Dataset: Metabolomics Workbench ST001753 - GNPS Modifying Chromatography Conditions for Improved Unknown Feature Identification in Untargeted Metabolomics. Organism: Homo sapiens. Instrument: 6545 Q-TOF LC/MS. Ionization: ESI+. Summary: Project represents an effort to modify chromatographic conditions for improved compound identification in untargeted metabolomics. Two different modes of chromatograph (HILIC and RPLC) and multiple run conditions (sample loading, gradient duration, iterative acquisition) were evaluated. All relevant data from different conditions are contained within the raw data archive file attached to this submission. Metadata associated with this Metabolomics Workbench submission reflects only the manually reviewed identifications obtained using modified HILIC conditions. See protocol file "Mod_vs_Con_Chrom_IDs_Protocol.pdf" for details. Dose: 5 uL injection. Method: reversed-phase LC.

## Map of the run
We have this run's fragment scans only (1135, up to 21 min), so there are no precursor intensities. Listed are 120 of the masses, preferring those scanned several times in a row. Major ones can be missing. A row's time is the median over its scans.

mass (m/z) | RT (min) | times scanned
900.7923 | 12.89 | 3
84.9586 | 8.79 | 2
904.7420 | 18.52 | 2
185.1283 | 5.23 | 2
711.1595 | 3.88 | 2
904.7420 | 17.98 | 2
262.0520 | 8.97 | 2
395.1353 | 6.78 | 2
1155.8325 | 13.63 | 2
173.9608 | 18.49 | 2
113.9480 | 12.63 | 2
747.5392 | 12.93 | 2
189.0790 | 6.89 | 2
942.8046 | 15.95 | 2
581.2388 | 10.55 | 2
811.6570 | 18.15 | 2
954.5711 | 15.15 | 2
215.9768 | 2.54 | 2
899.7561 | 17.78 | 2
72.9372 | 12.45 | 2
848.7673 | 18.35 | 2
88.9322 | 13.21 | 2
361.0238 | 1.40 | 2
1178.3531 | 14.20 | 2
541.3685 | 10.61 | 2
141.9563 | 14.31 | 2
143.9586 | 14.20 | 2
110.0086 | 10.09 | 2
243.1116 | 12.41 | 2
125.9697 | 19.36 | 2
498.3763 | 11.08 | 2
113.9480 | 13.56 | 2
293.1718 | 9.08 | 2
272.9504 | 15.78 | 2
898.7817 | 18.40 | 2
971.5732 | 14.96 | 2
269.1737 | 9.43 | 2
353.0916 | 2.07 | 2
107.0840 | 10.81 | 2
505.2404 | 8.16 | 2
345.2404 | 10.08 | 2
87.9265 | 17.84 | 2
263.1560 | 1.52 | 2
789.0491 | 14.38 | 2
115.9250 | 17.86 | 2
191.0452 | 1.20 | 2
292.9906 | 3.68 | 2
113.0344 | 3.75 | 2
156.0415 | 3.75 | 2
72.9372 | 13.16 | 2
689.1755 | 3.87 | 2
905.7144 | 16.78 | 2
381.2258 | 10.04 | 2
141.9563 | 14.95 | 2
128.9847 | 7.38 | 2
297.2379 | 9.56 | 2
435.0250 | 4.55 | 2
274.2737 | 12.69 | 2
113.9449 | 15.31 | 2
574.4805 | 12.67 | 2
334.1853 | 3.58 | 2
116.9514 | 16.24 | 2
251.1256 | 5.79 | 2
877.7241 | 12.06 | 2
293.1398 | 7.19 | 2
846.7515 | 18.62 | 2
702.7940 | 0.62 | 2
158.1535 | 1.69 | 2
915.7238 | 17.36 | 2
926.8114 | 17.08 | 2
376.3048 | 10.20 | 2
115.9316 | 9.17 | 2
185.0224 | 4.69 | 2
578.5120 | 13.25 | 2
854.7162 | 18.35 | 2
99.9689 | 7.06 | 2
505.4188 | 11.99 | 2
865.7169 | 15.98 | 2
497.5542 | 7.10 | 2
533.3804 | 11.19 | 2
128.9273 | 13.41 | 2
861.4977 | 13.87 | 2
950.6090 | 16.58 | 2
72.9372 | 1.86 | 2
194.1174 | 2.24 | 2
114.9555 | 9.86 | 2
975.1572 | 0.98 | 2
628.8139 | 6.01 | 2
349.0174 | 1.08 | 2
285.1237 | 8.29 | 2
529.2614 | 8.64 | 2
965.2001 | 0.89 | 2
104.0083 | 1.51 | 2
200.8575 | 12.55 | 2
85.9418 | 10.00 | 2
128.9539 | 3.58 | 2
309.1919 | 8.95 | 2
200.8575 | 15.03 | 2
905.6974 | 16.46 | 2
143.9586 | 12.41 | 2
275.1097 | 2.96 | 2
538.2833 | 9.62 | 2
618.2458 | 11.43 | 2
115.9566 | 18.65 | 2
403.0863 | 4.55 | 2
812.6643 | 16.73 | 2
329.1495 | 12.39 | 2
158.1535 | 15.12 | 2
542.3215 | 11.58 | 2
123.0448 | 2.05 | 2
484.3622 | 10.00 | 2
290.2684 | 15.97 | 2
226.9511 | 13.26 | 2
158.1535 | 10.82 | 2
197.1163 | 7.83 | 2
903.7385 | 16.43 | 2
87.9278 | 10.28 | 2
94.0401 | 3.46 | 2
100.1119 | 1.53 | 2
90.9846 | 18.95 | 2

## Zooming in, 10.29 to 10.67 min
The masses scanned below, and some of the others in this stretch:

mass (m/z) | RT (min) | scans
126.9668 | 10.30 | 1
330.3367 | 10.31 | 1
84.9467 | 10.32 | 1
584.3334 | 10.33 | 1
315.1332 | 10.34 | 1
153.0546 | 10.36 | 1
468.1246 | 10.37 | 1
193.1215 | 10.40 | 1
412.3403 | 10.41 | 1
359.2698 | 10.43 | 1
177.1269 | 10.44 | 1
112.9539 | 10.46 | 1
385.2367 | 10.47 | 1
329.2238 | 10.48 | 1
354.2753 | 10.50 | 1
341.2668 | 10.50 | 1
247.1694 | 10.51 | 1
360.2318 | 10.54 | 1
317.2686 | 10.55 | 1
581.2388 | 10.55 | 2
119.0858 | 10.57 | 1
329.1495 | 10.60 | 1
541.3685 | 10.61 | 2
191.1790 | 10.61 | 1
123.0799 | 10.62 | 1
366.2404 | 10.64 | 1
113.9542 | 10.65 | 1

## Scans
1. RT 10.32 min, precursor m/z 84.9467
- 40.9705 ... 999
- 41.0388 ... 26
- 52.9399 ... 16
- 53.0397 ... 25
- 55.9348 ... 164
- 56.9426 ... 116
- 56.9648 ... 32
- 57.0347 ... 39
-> Likely inorganic or metal-containing ion.

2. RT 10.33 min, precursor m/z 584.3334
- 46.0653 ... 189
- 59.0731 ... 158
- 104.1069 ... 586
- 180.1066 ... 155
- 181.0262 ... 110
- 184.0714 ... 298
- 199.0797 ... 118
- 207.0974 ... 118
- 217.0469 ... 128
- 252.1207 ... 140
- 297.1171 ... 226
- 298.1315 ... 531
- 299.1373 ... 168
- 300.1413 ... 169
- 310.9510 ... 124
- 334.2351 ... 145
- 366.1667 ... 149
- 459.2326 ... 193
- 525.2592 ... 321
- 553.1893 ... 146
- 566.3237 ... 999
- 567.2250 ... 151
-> Precursor loses H2O to 566.3237, C3H9N to 525.2592. Small ions: 104.1069 C5H14NO+, 46.0653 C2H8N+. Possible markers: 104.1069 (choline). No formula scored well. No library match.

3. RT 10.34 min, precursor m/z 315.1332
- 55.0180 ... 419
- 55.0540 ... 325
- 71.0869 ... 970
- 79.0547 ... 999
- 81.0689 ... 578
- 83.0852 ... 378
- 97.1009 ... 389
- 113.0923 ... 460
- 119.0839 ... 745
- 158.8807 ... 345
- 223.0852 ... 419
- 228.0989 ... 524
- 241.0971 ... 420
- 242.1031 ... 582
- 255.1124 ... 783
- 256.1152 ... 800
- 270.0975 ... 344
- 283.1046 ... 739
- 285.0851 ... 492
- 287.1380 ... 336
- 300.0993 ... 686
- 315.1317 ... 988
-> Precursor loses CO to 287.1380, C2H4O2 to 255.1124. Small ions: 97.1009 C7H13+, 83.0852 C6H11+, 79.0547 C6H7+, 55.0540 C4H7+, 55.0180 C3H3O+. No formula scored well. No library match.

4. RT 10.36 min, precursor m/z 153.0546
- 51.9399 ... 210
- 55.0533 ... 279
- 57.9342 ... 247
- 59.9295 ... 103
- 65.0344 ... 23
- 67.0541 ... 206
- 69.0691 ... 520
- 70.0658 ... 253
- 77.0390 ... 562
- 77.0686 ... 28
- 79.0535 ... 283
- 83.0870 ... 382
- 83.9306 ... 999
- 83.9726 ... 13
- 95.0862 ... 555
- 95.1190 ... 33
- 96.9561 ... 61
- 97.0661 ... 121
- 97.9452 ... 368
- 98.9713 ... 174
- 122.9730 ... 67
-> Precursor loses C2H2O3 to 79.0535, C3H2O3 to 67.0541. Small ions: 77.0390 C6H5+, 67.0541 C5H7+, 55.0533 C4H7+. No formula scored well. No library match.

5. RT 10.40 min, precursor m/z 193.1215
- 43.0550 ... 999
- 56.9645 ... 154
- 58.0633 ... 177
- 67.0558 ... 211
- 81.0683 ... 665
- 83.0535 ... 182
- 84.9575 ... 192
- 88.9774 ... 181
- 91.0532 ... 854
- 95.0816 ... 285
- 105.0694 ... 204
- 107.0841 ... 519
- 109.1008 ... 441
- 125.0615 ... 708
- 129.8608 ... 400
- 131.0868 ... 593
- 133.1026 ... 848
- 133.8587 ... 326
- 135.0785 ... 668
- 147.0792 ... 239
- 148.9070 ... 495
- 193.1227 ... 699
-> Ion formula probably C12H17O2+. This spectrum alone may not be enough to confirm it.

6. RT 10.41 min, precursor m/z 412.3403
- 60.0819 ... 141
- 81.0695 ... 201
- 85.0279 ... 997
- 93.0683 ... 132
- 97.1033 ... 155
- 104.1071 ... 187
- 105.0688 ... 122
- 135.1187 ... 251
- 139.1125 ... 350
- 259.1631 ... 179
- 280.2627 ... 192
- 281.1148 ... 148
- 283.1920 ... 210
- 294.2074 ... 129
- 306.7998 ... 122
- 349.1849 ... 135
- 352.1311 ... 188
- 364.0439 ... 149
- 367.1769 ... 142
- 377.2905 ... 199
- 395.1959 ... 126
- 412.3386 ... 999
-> Small ions: 139.1125 C9H15O+, 104.1071 C5H14NO+, 85.0279 C4H5O2+, 81.0695 C6H9+, 60.0819 C3H10N+. Possible markers: 104.1071 (choline), 85.0279 (the acylcarnitine marker). Tentative formulas, best first: C24H46NO4+ 0.28. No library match.

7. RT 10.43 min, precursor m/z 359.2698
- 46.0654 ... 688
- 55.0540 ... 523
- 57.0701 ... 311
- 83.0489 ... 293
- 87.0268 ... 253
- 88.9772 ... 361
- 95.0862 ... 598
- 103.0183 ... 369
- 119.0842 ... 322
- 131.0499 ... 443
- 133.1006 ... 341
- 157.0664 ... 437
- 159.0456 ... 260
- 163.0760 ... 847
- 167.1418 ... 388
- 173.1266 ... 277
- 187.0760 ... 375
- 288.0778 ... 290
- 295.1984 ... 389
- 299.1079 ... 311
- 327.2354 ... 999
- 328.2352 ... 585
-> Small ions: 133.1006 C10H13+, 95.0862 C7H11+, 57.0701 C4H9+, 55.0540 C4H7+, 46.0654 C2H8N+. No formula scored well. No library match.

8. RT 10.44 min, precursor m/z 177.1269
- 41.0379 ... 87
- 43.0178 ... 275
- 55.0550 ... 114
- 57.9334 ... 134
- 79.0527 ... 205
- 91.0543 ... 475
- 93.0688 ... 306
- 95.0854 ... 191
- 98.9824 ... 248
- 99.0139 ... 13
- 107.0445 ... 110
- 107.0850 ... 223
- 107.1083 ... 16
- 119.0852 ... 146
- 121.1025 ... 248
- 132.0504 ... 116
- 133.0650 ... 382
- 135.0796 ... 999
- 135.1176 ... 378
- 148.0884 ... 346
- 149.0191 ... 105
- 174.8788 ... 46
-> Likely formula C12H16O ([M+H]+, ion C12H17O+).
Assigned peaks: m/z 41.0379 C3H5+ loss of C9H12O; m/z 43.0178 C2H3O+ loss of C10H14; m/z 55.0550 C4H7+ loss of C8H10O; m/z 91.0543 C7H7+ loss of C5H10O; m/z 93.0688 C7H9+ loss of C5H8O; m/z 95.0854 C7H11+ loss of C5H6O; m/z 107.0850 C8H11+ loss of C4H6O; m/z 119.0852 C9H11+ loss of C3H6O; m/z 133.0650 C9H9O+ loss of C3H8; m/z 135.0796 C9H11O+ loss of C3H6; m/z 135.1176 C10H15+ loss of C2H2O; m/z 148.0884 C10H12O+•

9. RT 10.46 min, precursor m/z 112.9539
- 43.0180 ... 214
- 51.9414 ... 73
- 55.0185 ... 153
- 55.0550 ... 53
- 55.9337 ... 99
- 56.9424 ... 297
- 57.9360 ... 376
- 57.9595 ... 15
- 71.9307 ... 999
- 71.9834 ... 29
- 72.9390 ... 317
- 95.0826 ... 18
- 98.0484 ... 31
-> Likely inorganic or metal-containing ion.

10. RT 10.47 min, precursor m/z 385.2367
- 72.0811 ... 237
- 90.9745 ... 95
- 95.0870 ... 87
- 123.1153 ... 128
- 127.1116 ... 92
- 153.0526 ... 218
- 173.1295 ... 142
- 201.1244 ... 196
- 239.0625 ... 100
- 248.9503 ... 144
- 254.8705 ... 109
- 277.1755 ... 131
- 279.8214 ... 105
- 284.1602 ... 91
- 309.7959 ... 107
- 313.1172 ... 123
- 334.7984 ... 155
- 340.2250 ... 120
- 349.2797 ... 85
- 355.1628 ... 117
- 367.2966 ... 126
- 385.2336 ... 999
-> Small ions: 72.0811 C4H10N+. No formula scored well. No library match.

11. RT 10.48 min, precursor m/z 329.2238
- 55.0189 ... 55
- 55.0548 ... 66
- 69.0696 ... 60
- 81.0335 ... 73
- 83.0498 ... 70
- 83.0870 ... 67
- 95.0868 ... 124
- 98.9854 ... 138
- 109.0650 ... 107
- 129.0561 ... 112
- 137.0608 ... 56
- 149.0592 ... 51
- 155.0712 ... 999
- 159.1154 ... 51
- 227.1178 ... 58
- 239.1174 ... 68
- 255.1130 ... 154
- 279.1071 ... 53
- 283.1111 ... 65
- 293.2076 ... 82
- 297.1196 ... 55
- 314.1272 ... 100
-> Small ions: 83.0498 C5H7O+, 69.0696 C5H9+, 55.0548 C4H7+, 55.0189 C3H3O+. No formula scored well. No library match.

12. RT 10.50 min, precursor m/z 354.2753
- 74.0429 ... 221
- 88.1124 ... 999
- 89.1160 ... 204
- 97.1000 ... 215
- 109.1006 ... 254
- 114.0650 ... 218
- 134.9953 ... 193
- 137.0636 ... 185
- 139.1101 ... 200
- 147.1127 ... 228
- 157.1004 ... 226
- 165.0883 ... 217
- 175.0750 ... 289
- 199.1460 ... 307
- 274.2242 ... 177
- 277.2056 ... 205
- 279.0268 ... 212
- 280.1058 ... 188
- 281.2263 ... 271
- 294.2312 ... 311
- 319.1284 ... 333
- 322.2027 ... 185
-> Small ions: 114.0650 C4H8N3O+, 109.1006 C8H13+, 97.1000 C7H13+, 88.1124 C5H14N+. No formula scored well. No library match.

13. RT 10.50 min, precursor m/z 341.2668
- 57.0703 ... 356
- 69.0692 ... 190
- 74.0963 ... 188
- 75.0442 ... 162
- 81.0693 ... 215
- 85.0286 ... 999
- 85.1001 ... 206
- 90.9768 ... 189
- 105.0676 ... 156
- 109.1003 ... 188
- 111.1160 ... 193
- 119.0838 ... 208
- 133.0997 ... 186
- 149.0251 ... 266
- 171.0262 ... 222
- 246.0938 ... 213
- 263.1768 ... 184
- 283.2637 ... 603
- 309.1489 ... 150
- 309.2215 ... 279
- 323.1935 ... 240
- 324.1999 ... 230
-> Small ions: 111.1160 C8H15+, 85.1001 C6H13+, 85.0286 C4H5O2+, 81.0693 C6H9+, 75.0442 C3H7O2+, 74.0963 C4H12N+, 69.0692 C5H9+, 57.0703 C4H9+. No formula scored well. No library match.

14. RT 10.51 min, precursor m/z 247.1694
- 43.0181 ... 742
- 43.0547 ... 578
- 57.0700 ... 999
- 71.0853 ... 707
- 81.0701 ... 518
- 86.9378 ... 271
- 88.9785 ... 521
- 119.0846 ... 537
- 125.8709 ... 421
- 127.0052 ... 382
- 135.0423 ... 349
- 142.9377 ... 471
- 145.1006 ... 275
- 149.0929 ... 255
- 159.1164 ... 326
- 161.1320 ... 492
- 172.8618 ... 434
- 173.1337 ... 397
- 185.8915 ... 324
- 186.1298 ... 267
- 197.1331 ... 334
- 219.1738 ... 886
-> Likely formula C16H22O2 ([M+H]+, ion C16H23O2+).
Assigned peaks: m/z 43.0181 C2H3O+; m/z 43.0547 C3H7+; m/z 57.0700 C4H9+ loss of C12H14O2; m/z 71.0853 C5H11+ loss of C11H12O2; m/z 81.0701 C6H9+ loss of C10H14O2; m/z 119.0846 C9H11+ loss of C7H12O2; m/z 145.1006 C11H13+ loss of C5H10O2; m/z 159.1164 C12H15+ loss of C4H8O2; m/z 161.1320 C12H17+ loss of C4H6O2; m/z 197.1331 C15H17+; m/z 219.1738 C15H23O+ loss of CO

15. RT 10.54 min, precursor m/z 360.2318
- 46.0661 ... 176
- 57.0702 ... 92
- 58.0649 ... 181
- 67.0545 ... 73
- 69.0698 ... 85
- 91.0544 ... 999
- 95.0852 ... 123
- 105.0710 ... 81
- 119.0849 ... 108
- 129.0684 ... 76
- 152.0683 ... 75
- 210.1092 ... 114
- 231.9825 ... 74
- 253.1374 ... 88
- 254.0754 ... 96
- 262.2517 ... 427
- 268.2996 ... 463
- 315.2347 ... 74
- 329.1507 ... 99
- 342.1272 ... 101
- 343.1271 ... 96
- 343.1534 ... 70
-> Small ions: 119.0849 C9H11+, 95.0852 C7H11+, 91.0544 C7H7+, 69.0698 C5H9+, 67.0545 C5H7+, 58.0649 C3H8N+, 57.0702 C4H9+, 46.0661 C2H8N+. Possible markers: 91.0544 (benzyl or tropylium). No formula scored well. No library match.

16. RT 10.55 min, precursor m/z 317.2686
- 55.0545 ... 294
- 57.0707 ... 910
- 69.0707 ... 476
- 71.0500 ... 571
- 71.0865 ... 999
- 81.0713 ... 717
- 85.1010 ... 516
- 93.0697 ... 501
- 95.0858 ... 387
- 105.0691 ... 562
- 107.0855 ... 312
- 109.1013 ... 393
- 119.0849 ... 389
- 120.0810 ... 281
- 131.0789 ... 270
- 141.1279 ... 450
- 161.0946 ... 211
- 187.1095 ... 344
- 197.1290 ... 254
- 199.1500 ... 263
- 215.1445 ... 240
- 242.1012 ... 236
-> Small ions: 141.1279 C9H17O+, 120.0810 C8H10N+, 109.1013 C8H13+, 107.0855 C8H11+, 95.0858 C7H11+, 93.0697 C7H9+, 85.1010 C6H13+, 71.0865 C5H11+, 71.0500 C4H7O+, 69.0707 C5H9+, 57.0707 C4H9+, 55.0545 C4H7+. Possible markers: 120.0810 (phenylalanine immonium). No formula scored well. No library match.

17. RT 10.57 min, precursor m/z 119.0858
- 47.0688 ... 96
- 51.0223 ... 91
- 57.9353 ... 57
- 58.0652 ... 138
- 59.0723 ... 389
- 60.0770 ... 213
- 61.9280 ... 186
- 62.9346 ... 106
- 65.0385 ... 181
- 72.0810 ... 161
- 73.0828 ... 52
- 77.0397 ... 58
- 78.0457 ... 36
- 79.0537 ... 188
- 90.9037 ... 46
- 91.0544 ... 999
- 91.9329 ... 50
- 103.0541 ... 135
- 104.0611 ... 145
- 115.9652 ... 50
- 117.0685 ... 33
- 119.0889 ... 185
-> Ion formula C9H11+; adduct and structure open. Likely class: Unsaturated hydrocarbons.
Assigned peaks: m/z 51.0223 C4H3+ loss of C5H8; m/z 65.0385 C5H5+ loss of C4H6; m/z 77.0397 C6H5+ loss of C3H6; m/z 79.0537 C6H7+ loss of C3H4; m/z 91.0544 C7H7+ loss of C2H4; m/z 103.0541 C8H7+ loss of CH4; m/z 104.0611 C8H8+•

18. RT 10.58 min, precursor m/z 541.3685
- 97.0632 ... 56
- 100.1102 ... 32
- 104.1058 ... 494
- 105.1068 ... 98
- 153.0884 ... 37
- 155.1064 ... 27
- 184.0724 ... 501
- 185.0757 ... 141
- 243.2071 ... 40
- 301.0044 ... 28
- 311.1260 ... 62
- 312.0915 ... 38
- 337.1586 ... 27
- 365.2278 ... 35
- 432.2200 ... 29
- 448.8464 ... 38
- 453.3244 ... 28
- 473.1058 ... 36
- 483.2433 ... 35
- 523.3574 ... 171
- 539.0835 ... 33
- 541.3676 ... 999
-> Precursor loses H2O to 523.3574. Small ions: 104.1058 C5H14NO+. Possible markers: 104.1058 (choline). No formula scored well. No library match.

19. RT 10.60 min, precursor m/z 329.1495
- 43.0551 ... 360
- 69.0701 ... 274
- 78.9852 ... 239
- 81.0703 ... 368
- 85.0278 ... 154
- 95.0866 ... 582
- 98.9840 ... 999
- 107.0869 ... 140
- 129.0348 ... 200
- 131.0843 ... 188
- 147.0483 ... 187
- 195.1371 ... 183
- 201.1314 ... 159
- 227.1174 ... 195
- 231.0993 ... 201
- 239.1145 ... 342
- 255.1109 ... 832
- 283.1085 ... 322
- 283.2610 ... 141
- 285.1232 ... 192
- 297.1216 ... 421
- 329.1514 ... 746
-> Ion formula probably C18H21N2O4+. This spectrum alone may not be enough to confirm it.
Possible structures for C18H20N2O4 [M+H]+ (probability): C=CC1=C(C)C(=O)NC1=Cc1[nH]c(C=O)c(CCC(=O)OC)c1C: 0.08; C=CC1=C(C)C(=Cc2[nH]c(C=O)c(CCC(=O)OC)c2C)NC1=O: 0.03; not listed: 0.89
Assigned peaks: m/z 43.0551 C3H7+; m/z 69.0701 C5H9+; m/z 81.0703 C6H9+; m/z 85.0278 C4H5O2+; m/z 95.0866 C7H11+; m/z 131.0843 C10H11+ loss of C8H10N2O4; m/z 227.1174 C14H15N2O+ loss of C4H6O3; m/z 239.1145 C12H17NO4+•; m/z 255.1109 C15H15N2O2+ loss of C3H6O2; m/z 283.1085 C16H15N2O3+ loss of C2H6O; m/z 285.1232 C16H17N2O3+ loss of C2H4O; m/z 297.1216 C17H17N2O3+ loss of CH4O; m/z 329.1514 C18H21N2O4+ precursor

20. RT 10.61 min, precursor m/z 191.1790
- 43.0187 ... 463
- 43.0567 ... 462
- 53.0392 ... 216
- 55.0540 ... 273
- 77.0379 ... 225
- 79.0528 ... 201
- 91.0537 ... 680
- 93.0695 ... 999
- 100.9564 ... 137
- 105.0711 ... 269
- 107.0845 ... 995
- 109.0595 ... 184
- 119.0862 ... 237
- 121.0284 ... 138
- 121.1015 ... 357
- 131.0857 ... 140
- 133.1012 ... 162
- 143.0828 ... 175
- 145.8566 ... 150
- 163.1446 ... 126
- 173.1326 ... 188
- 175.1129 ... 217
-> Ion formula C14H23+; adduct and structure open.
Assigned peaks: m/z 53.0392 C4H5+ loss of C10H18; m/z 55.0540 C4H7+ loss of C10H16; m/z 77.0379 C6H5+ loss of C8H18; m/z 91.0537 C7H7+ loss of C7H16; m/z 93.0695 C7H9+ loss of C7H14; m/z 107.0845 C8H11+ loss of C6H12; m/z 119.0862 C9H11+ loss of C5H12; m/z 121.1015 C9H13+ loss of C5H10; m/z 133.1012 C10H13+ loss of C4H10

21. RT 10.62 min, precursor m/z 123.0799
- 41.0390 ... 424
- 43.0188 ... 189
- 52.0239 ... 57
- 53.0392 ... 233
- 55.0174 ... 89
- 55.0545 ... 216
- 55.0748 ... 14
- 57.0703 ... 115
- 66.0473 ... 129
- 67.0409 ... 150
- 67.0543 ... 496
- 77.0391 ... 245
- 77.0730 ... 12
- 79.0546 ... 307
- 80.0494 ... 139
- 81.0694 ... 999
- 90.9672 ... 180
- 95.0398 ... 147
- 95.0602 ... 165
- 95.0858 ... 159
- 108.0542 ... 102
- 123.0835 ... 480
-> Ion formula C8H11O+; adduct and structure open.
Assigned peaks: m/z 41.0390 C3H5+ loss of C5H6O; m/z 43.0188 C2H3O+ loss of C6H8; m/z 53.0392 C4H5+ loss of C4H6O; m/z 55.0174 C3H3O+ loss of C5H8; m/z 55.0545 C4H7+ loss of C4H4O; m/z 57.0703 C4H9+ loss of C4H2O; m/z 67.0543 C5H7+ loss of C3H4O; m/z 77.0391 C6H5+ loss of C2H6O; m/z 79.0546 C6H7+ loss of C2H4O; m/z 81.0694 C6H9+ loss of C2H2O; m/z 95.0858 C7H11+ loss of CO

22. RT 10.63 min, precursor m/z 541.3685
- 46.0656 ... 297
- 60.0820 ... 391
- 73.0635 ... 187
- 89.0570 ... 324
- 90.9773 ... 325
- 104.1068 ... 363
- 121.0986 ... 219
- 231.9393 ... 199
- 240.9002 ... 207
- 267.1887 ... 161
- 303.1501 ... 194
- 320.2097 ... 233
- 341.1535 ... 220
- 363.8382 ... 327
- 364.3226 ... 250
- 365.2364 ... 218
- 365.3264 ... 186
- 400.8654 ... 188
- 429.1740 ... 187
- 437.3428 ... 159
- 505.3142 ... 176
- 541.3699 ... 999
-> Small ions: 104.1068 C5H14NO+, 46.0656 C2H8N+. Possible markers: 104.1068 (choline). No formula scored well. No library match.

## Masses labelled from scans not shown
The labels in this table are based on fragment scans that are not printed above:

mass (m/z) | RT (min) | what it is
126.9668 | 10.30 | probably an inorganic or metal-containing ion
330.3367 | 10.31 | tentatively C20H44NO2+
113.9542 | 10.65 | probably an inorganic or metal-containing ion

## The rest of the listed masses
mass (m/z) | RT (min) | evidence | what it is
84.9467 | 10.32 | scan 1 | probably an inorganic or metal-containing ion
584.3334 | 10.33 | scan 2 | not assigned
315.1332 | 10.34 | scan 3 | not assigned
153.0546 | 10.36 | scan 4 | not assigned
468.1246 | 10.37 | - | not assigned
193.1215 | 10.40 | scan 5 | tentatively C12H17O2+
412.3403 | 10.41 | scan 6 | not assigned
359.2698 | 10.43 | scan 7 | not assigned
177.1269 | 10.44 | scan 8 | probably C12H16O [M+H]+
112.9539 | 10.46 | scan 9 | probably an inorganic or metal-containing ion
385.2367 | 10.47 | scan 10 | not assigned
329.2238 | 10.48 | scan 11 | not assigned
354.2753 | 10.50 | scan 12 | not assigned
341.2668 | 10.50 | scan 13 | not assigned
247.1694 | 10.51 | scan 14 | probably C16H22O2 [M+H]+
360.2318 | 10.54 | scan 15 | not assigned
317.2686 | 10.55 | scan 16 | not assigned
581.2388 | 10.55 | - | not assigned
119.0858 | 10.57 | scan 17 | C9H11+
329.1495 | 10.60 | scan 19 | tentatively C18H21N2O4+
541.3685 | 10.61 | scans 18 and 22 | not assigned
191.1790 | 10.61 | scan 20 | C14H23+
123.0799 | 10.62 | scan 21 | C8H11O+
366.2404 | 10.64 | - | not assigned